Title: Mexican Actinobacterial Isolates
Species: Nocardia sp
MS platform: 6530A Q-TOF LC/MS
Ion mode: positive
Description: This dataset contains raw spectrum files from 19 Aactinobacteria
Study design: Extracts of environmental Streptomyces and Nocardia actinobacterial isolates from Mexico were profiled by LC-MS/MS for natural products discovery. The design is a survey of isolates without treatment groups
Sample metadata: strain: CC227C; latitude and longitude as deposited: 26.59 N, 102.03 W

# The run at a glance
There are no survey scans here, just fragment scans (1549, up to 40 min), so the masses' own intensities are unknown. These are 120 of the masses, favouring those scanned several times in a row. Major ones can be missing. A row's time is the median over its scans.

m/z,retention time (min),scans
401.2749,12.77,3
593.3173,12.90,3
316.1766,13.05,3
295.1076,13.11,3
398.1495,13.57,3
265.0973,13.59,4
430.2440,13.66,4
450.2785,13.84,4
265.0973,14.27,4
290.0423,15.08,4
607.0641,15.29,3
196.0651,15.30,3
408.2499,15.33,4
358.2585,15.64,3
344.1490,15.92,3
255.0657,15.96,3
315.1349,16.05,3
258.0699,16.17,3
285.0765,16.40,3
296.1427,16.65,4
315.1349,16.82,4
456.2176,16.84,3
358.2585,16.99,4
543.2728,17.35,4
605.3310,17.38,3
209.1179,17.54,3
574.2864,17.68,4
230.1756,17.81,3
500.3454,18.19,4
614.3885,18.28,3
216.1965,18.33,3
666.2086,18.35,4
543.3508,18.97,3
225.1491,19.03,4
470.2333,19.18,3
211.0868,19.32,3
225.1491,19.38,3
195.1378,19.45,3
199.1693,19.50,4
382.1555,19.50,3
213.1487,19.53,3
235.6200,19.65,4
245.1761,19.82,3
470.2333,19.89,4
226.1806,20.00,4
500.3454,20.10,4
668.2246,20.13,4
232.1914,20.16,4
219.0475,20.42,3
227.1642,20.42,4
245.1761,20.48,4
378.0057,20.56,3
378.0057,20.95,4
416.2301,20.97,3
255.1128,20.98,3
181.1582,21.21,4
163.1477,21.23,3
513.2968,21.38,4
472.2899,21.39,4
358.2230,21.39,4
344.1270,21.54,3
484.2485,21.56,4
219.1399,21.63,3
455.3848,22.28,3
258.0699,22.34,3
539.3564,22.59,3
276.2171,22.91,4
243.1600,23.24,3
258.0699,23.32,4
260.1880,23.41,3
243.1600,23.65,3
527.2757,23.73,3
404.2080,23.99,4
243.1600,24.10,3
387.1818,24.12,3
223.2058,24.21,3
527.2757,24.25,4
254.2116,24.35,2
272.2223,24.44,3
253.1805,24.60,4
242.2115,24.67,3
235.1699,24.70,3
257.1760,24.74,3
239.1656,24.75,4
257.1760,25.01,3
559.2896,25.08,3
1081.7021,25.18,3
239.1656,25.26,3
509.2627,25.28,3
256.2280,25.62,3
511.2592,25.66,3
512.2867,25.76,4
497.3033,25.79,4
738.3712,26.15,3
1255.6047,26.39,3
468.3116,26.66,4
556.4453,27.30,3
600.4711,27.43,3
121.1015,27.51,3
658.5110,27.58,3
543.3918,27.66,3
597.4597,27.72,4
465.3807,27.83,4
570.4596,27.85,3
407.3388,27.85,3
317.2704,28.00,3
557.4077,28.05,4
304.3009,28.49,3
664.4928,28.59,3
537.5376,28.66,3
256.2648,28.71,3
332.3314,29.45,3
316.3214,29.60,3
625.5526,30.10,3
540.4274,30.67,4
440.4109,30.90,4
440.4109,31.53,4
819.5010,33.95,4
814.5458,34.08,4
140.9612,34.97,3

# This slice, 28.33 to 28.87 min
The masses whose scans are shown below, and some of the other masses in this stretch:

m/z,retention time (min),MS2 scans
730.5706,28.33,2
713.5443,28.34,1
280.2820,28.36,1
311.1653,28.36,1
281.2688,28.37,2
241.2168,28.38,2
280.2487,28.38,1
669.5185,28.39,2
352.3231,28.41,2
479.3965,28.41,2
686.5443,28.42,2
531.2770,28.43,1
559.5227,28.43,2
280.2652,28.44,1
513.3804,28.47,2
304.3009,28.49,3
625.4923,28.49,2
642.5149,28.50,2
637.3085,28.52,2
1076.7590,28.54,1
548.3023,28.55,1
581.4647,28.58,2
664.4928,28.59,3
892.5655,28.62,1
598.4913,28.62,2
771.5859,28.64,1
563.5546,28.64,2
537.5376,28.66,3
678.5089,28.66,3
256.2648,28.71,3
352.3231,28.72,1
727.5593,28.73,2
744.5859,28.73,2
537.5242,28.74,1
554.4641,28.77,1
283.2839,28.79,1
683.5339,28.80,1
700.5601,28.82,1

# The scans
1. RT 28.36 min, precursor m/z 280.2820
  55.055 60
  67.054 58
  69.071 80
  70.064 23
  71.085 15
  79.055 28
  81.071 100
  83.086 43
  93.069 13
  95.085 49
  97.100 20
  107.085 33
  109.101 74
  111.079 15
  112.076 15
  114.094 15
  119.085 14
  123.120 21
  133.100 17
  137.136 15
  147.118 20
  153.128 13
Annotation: Fragments with one fitting formula: 79.055 C6H7+, 71.085 C5H11+, 70.064 C4H8N+, 69.071 C5H9+, 55.055 C4H7+.

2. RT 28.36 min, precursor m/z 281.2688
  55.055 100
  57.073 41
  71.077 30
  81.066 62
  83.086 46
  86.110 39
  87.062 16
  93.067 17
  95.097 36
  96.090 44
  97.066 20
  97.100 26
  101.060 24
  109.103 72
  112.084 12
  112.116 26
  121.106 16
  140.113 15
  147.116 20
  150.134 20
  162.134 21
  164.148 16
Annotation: Best ion formula, uncertain: C18H34NO+. What was isolated is the M+1 isotope of that ion.

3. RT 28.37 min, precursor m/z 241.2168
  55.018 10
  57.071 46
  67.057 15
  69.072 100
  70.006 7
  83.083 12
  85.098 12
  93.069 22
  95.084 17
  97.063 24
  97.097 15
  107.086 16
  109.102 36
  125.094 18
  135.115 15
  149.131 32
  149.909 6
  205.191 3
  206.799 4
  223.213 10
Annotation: Ion C15H29O2+, likely [M+H]+ of C15H28O2; structure open. Some main peaks are unassigned, so the spectrum may be mixed.

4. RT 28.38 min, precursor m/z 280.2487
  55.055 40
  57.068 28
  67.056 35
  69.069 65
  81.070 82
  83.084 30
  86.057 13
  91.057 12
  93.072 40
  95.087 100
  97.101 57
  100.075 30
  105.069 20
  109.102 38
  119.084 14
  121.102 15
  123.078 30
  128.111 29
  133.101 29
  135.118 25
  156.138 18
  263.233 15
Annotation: Fragments with one fitting formula: 69.069 C5H9+, 57.068 C4H9+, 55.055 C4H7+.

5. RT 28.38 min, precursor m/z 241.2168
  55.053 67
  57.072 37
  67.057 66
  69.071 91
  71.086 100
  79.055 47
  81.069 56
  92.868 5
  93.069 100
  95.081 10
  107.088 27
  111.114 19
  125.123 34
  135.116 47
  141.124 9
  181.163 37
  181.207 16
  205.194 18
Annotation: Composition C15H29O2+; not identified further. Estimated probability 0.96.
Assigned peaks:
- 55.053 C4H7+
- 69.071 C5H9+
- 71.086 C5H11+
- 79.055 C6H7+
- 81.069 C6H9+
- 93.069 C7H9+
- 205.194 C15H25+

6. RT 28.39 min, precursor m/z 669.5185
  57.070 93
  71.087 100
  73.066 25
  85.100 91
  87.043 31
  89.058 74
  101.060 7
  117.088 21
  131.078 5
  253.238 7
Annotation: Composition C35H73O11+; not identified further. Estimated probability 0.95. Class: Organooxygen compounds.
Assigned peaks:
- 57.070 C4H9+
- 71.087 C5H11+
- 73.066 C4H9O+
- 85.100 C6H13+
- 87.043 C4H7O2+
- 89.058 C4H9O2+
- 101.060 C5H9O2+

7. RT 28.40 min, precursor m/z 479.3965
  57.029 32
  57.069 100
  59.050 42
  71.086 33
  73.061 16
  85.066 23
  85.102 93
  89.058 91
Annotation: Composition C26H55O7+; not identified further. Estimated probability 0.96.
Assigned peaks:
- 57.069 C4H9+
- 59.050 C3H7O+
- 71.086 C5H11+
- 85.066 C5H9O+
- 85.102 C6H13+

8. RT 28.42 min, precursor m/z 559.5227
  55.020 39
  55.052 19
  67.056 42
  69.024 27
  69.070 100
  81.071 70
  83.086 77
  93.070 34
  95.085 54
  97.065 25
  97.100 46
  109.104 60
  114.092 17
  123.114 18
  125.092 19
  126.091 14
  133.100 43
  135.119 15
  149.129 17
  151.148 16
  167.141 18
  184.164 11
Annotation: Composition C36H67N2O2+; not identified further. Estimated probability 0.95.
Assigned peaks:
- 69.070 C5H9+
- 81.071 C6H9+
- 83.086 C6H11+
- 93.070 C7H9+
- 95.085 C7H11+
- 97.065 C6H9O+
- 97.100 C7H13+
- 114.092 C6H12NO+
- 126.091 C7H12NO+
- 133.100 C10H13+
- 149.129 C6H17N2O2+
- 151.148 C11H19+

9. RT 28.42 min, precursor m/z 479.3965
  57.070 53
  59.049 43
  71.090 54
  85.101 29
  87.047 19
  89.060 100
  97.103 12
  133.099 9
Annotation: [M+H]+ of C26H54O7; a weak lead is 3,6,9,12,15,18-Hexaoxadotriacontan-1-ol, CCCCCCCCCCCCCCOCCOCCOCCOCCOCCOCCO or something close to it. Estimated probability 0.63. Class: Organooxygen compounds.
Assigned peaks:
- 57.070 C4H9+
- 59.049 C3H7O+
- 85.101 C6H13+
- 97.103 C7H13+
- 133.099 C10H13+

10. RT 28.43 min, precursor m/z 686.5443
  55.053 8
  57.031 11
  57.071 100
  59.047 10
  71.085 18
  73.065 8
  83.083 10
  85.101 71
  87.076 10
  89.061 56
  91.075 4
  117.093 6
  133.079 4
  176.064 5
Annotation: Best ion formula, uncertain: C35H76NO11+. Estimated probability 0.72. Class: Organooxygen compounds.
Possible structures for C35H72O11 [M+NH4]+ (probability):
- 23% CCCCCCCCCCCCCCCOCCOCCOCCOCCOCCOCCOCCOCCOCCOCCO
- 6% CCCCCCCCCCCCCOCCOCCOCCOCCOCCOCCOCCOCCOCCOCCOCC
- 3% CCCCCCCCCCCCOCC(C)OCC(C)OCC(C)OCCOCCOCCOCCOCCOCCOCCO
- 68% none of these
Assigned peaks:
- 55.053 C4H7+
- 57.071 C4H9+
- 59.047 C3H7O+
- 71.085 C5H11+
- 73.065 C4H9O+
- 85.101 C6H13+
- 89.061 C4H9O2+
- 91.075 C4H11O2+

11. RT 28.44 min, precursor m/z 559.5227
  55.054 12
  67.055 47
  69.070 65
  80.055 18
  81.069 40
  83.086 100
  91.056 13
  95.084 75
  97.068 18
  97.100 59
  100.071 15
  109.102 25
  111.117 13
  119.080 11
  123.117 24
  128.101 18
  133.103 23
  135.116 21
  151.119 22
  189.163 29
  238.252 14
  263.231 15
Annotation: A weak lead: FA 18:2 amide, C18H33NO, [2M+H]+. This ion alone may not settle the call. Estimated probability 0.55.
Assigned peaks:
- 55.054 C4H7+
- 67.055 C5H7+
- 69.070 C5H9+
- 81.069 C6H9+
- 83.086 C6H11+
- 95.084 C7H11+
- 97.100 C7H13+
- 109.102 C8H13+
- 111.117 C8H15+
- 119.080 C4H11N2O2+
- 123.117 C9H15+
- 133.103 C10H13+
- 135.116 C10H15+
- 189.163 C14H21+
- 238.252 C16H32N+

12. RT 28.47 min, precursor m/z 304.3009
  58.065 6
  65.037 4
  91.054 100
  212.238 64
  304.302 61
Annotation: [M]+ of C21H38N: Benzododecinium, CCCCCCCCCCCC[N+](C)(C)Cc1ccccc1, or an isomer much like it. Estimated probability 0.95. Class: Benzene and substituted derivatives.
Assigned peaks:
- 58.065 C3H8N+
- 91.054 C7H7+
- 212.238 C14H30N+
- 304.302 C21H38N+ precursor

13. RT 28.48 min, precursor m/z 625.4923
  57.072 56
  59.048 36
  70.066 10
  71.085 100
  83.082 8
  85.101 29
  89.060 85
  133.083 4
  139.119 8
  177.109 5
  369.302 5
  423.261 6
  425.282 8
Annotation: Fragments with one fitting formula: 89.060 C4H9O2+, 85.101 C6H13+, 71.085 C5H11+, 70.066 C4H8N+, 59.048 C3H7O+, 57.072 C4H9+.

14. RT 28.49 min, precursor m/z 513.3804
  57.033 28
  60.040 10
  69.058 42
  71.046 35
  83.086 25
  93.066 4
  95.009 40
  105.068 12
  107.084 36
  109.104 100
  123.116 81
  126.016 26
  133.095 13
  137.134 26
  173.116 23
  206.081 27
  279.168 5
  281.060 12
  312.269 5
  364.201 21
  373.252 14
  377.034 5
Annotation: Fragments with one fitting formula: 137.134 C10H17+, 133.095 C5H13N2O2+, 83.086 C6H11+, 57.033 C3H5O+.

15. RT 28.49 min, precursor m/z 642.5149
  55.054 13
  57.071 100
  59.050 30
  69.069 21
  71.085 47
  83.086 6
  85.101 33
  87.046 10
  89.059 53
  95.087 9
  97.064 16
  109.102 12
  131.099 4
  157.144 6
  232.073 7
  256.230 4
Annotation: Ion C33H72NO10+, likely [M+NH4]+ of C33H68O10; structure open. Estimated probability 0.93. Class: Organooxygen compounds.
Possible structures for C33H68O10 [M+NH4]+ (probability):
- 15% CCCCCCCCCCCCOCC(C)OCC(C)OCC(C)OCCOCCOCCOCCOCCOCCO
- 6% CCCCCCCCCCCCCOCC(C)OCC(C)OCCOCCOCCOCCOCCOCCOCCO
- 79% none of these
Assigned peaks:
- 55.054 C4H7+
- 57.071 C4H9+
- 59.050 C3H7O+
- 69.069 C5H9+
- 71.085 C5H11+
- 83.086 C6H11+
- 85.101 C6H13+
- 89.059 C4H9O2+
- 95.087 C7H11+
- 97.064 C6H9O+
- 109.102 C8H13+

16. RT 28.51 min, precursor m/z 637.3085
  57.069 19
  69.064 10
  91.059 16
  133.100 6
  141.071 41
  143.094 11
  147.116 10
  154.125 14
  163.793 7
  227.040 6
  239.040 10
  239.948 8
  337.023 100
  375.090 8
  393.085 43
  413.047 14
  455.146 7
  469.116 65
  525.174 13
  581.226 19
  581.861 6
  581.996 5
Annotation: [M+Na]+ of C23H46N6O13; a weak lead is Neomycin, NCC1OC(OC2C(CO)OC(OC3C(O)C(N)CC(N)C3OC3OC(CN)C(O)C(O)C3N)C2O)C(N)C(O)C1O or something close to it. A better scan would help confirm this. Estimated probability 0.53.
Possible structures for C23H46N6O13 [M+Na]+ (probability):
- 33% Neomycin, NCC1OC(OC2C(CO)OC(OC3C(O)C(N)CC(N)C3OC3OC(CN)C(O)C(O)C3N)C2O)C(N)C(O)C1O
- 67% none of these
Assigned peaks:
- 57.069 C4H9+
- 141.071 C11H9+
- 147.116 C11H15+
- 413.047 C7H14N6NaO13+
- 469.116 C11H22N6NaO13+
- 525.174 C15H30N6NaO13+

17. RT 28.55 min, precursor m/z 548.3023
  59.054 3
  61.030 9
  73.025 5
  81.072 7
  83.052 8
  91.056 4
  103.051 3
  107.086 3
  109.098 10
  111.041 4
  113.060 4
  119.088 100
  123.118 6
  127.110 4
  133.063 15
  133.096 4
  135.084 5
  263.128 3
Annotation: Candidate ion formulas, none certain: C28H47NNaO6S+, score 0.09. Fragments with one fitting formula: 123.118 C9H15+, 61.030 C2H5O2+.

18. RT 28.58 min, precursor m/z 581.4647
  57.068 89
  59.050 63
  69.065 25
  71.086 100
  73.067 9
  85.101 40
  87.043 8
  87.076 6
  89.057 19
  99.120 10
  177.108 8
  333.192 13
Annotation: Best ion formula, uncertain: C31H65O9+. Estimated probability 0.51.
Possible structures for C31H64O9 [M+H]+ (probability):
- 15% CCCCCCCCCCCCOCC(C)OCC(C)OCC(C)OCCOCCOCCOCCOCCO
- 4% CCCCCCCCCCCCCOCC(C)OCC(C)OCCOCCOCCOCCOCCOCCO
- 4% CCCCCCCCCCCCCCCOCCOCCOCCOCCOCCOCCOCCOCCO
- 77% none of these
Assigned peaks:
- 57.068 C4H9+
- 59.050 C3H7O+
- 71.086 C5H11+
- 73.067 C4H9O+
- 85.101 C6H13+
- 87.043 C4H7O2+

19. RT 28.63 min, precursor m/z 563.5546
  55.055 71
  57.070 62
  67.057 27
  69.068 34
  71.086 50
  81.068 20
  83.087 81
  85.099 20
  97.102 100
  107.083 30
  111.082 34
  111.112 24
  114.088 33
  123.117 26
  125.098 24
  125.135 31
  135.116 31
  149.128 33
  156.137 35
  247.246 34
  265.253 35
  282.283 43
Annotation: Composition C36H71N2O2+; not identified further. Estimated probability 1.00. Class: Fatty Acyls.
Assigned peaks:
- 55.055 C4H7+
- 57.070 C4H9+
- 69.068 C5H9+
- 71.086 C5H11+
- 81.068 C6H9+
- 83.087 C6H11+
- 97.102 C7H13+
- 107.083 C3H11N2O2+
- 111.082 C7H11O+
- 123.117 C9H15+
- 125.098 C8H13O+
- 135.116 C10H15+
- 149.128 C6H17N2O2+
- 156.137 C9H18NO+
- 265.253 C18H33O+

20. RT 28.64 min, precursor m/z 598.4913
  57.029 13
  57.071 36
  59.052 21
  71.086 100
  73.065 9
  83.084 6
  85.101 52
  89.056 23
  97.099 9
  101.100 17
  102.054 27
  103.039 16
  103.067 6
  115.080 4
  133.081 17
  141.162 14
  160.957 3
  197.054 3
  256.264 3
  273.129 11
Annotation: Composition C31H68NO9+; not identified further. Estimated probability 0.96. Class: Organooxygen compounds.
Assigned peaks:
- 57.071 C4H9+
- 71.086 C5H11+
- 73.065 C4H9O+
- 83.084 C6H11+
- 85.101 C6H13+
- 103.039 C4H7O3+
- 141.162 C10H21+

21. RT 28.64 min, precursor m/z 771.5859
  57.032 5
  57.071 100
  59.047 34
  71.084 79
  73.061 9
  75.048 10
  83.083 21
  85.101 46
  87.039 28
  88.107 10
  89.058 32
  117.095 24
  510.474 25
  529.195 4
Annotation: Fragments with one fitting formula: 85.101 C6H13+, 71.084 C5H11+, 57.071 C4H9+.

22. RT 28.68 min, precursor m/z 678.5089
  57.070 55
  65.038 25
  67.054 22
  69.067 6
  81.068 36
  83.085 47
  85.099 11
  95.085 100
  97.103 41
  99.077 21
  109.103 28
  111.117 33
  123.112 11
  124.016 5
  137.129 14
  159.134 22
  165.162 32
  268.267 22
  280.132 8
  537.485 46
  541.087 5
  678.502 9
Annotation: PE 31:0, C36H72NO8P, [M+H]+; phosphatidylethanolamine by its class-specific fragments.
Assigned peaks:
- 57.070 C4H9+
- 65.038 C5H5+
- 67.054 C5H7+
- 81.068 C6H9+
- 83.085 C6H11+
- 85.099 C6H13+
- 95.085 C7H11+
- 97.103 C7H13+
- 111.117 C8H15+
- 165.162 C12H21+
- 537.485 C34H65O4+
- 678.502 C36H73NO8P+ precursor

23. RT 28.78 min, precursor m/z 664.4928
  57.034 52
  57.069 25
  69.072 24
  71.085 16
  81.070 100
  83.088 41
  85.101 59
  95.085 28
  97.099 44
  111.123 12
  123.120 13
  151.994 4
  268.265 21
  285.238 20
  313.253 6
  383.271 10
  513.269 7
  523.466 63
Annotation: Lipid: PE 30:0 (C35H70NO8P, [M+H]+).
Assigned peaks:
- 57.034 C3H5O+
- 57.069 C4H9+
- 71.085 C5H11+
- 81.070 C6H9+
- 85.101 C6H13+
- 95.085 C7H11+
- 97.099 C7H13+
- 268.265 C17H34NO+
- 313.253 C22H33O+

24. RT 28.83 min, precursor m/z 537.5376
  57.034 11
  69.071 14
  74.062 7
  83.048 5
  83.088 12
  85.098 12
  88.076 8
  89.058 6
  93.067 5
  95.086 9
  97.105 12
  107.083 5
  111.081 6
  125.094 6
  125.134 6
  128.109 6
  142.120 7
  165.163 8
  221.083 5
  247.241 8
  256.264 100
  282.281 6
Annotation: Composition C34H69N2O2+; not identified further. Estimated probability 0.90. Class: Fatty Acyls.
Assigned peaks:
- 57.034 C3H5O+
- 69.071 C5H9+
- 83.048 C5H7O+
- 88.076 C4H10NO+
- 93.067 C2H9N2O2+
- 95.086 C7H11+
- 107.083 C3H11N2O2+
- 111.081 C7H11O+
- 125.094 C8H13O+
- 165.163 C12H21+
- 247.241 C18H31+
- 256.264 C16H34NO+
- 282.281 C18H36NO+

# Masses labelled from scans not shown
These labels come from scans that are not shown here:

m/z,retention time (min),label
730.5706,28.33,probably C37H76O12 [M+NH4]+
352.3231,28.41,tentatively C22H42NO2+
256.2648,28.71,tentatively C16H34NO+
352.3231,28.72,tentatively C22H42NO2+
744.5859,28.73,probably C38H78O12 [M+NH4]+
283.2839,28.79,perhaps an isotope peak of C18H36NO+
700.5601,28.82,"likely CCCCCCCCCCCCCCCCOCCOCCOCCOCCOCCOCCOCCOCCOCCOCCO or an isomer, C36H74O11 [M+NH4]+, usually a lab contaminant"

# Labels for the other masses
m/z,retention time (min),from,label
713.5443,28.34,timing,probably [M+H]+ of the molecule that gives 730.5706 (C37H76O12)
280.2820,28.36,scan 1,unknown
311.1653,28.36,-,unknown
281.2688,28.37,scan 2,perhaps an isotope peak of C18H34NO+
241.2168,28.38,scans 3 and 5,probably C15H28O2 [M+H]+ (the spectrum may be mixed)
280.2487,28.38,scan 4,unknown
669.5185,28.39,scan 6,C35H73O11+
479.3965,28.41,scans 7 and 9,"tentatively 3,6,9,12,15,18-Hexaoxadotriacontan-1-ol or an isomer, C26H54O7 [M+H]+, usually a lab contaminant"
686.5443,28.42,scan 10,tentatively C35H76NO11+
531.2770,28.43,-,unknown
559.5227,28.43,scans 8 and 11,"tentatively FA 18:2 amide, C18H33NO [2M+H]+"
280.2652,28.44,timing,probably [M+H]+ of the molecule that gives 559.5227 (tentatively FA 18:2 amide)
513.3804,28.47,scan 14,unknown
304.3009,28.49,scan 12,"Benzododecinium or an isomer, C21H38N [M]+, usually a lab contaminant"
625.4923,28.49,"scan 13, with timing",probably [M+H]+ of the molecule that gives 642.5149 (C33H68O10)
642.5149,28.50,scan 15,probably C33H68O10 [M+NH4]+
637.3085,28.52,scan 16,"tentatively Neomycin or an isomer, C23H46N6O13 [M+Na]+"
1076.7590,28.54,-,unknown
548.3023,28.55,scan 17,unknown
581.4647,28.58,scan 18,tentatively C31H65O9+
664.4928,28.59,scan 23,"PE 30:0, C35H70NO8P [M+H]+"
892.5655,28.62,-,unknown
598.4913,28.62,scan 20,C31H68NO9+
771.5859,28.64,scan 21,unknown
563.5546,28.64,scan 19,C36H71N2O2+
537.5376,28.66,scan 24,C34H69N2O2+
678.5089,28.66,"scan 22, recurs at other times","PE 31:0, C36H72NO8P [M+H]+ (perhaps background, or a peak's tail)"
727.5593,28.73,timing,probably [M+H]+ of the molecule that gives 744.5859 (C38H78O12)
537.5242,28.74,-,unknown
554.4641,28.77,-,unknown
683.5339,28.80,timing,"probably [M+H]+ of the molecule that gives 700.5601 (C36H74O11), usually a lab contaminant"

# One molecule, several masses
- At 28.33 min, 2 masses probably come from one molecule, C37H76O12: 730.5706 [M+NH4]+ and 713.5443 [M+H]+.
- At 28.43 min, 2 masses probably come from one molecule, tentatively FA 18:2 amide (C18H33NO): 559.5227 [2M+H]+ and 280.2652 [M+H]+.
- At 28.50 min, 2 masses probably come from one molecule, C33H68O10: 642.5149 [M+NH4]+ and 625.4923 [M+H]+.
- At 28.73 min, 2 masses probably come from one molecule, C38H78O12: 744.5859 [M+NH4]+ and 727.5593 [M+H]+.
- At 28.82 min, 2 masses probably come from one molecule, likely CCCCCCCCCCCCCCCCOCCOCCOCCOCCOCCOCCOCCOCCOCCOCCO or an isomer (C36H74O11), usually a lab contaminant: 700.5601 [M+NH4]+ and 683.5339 [M+H]+.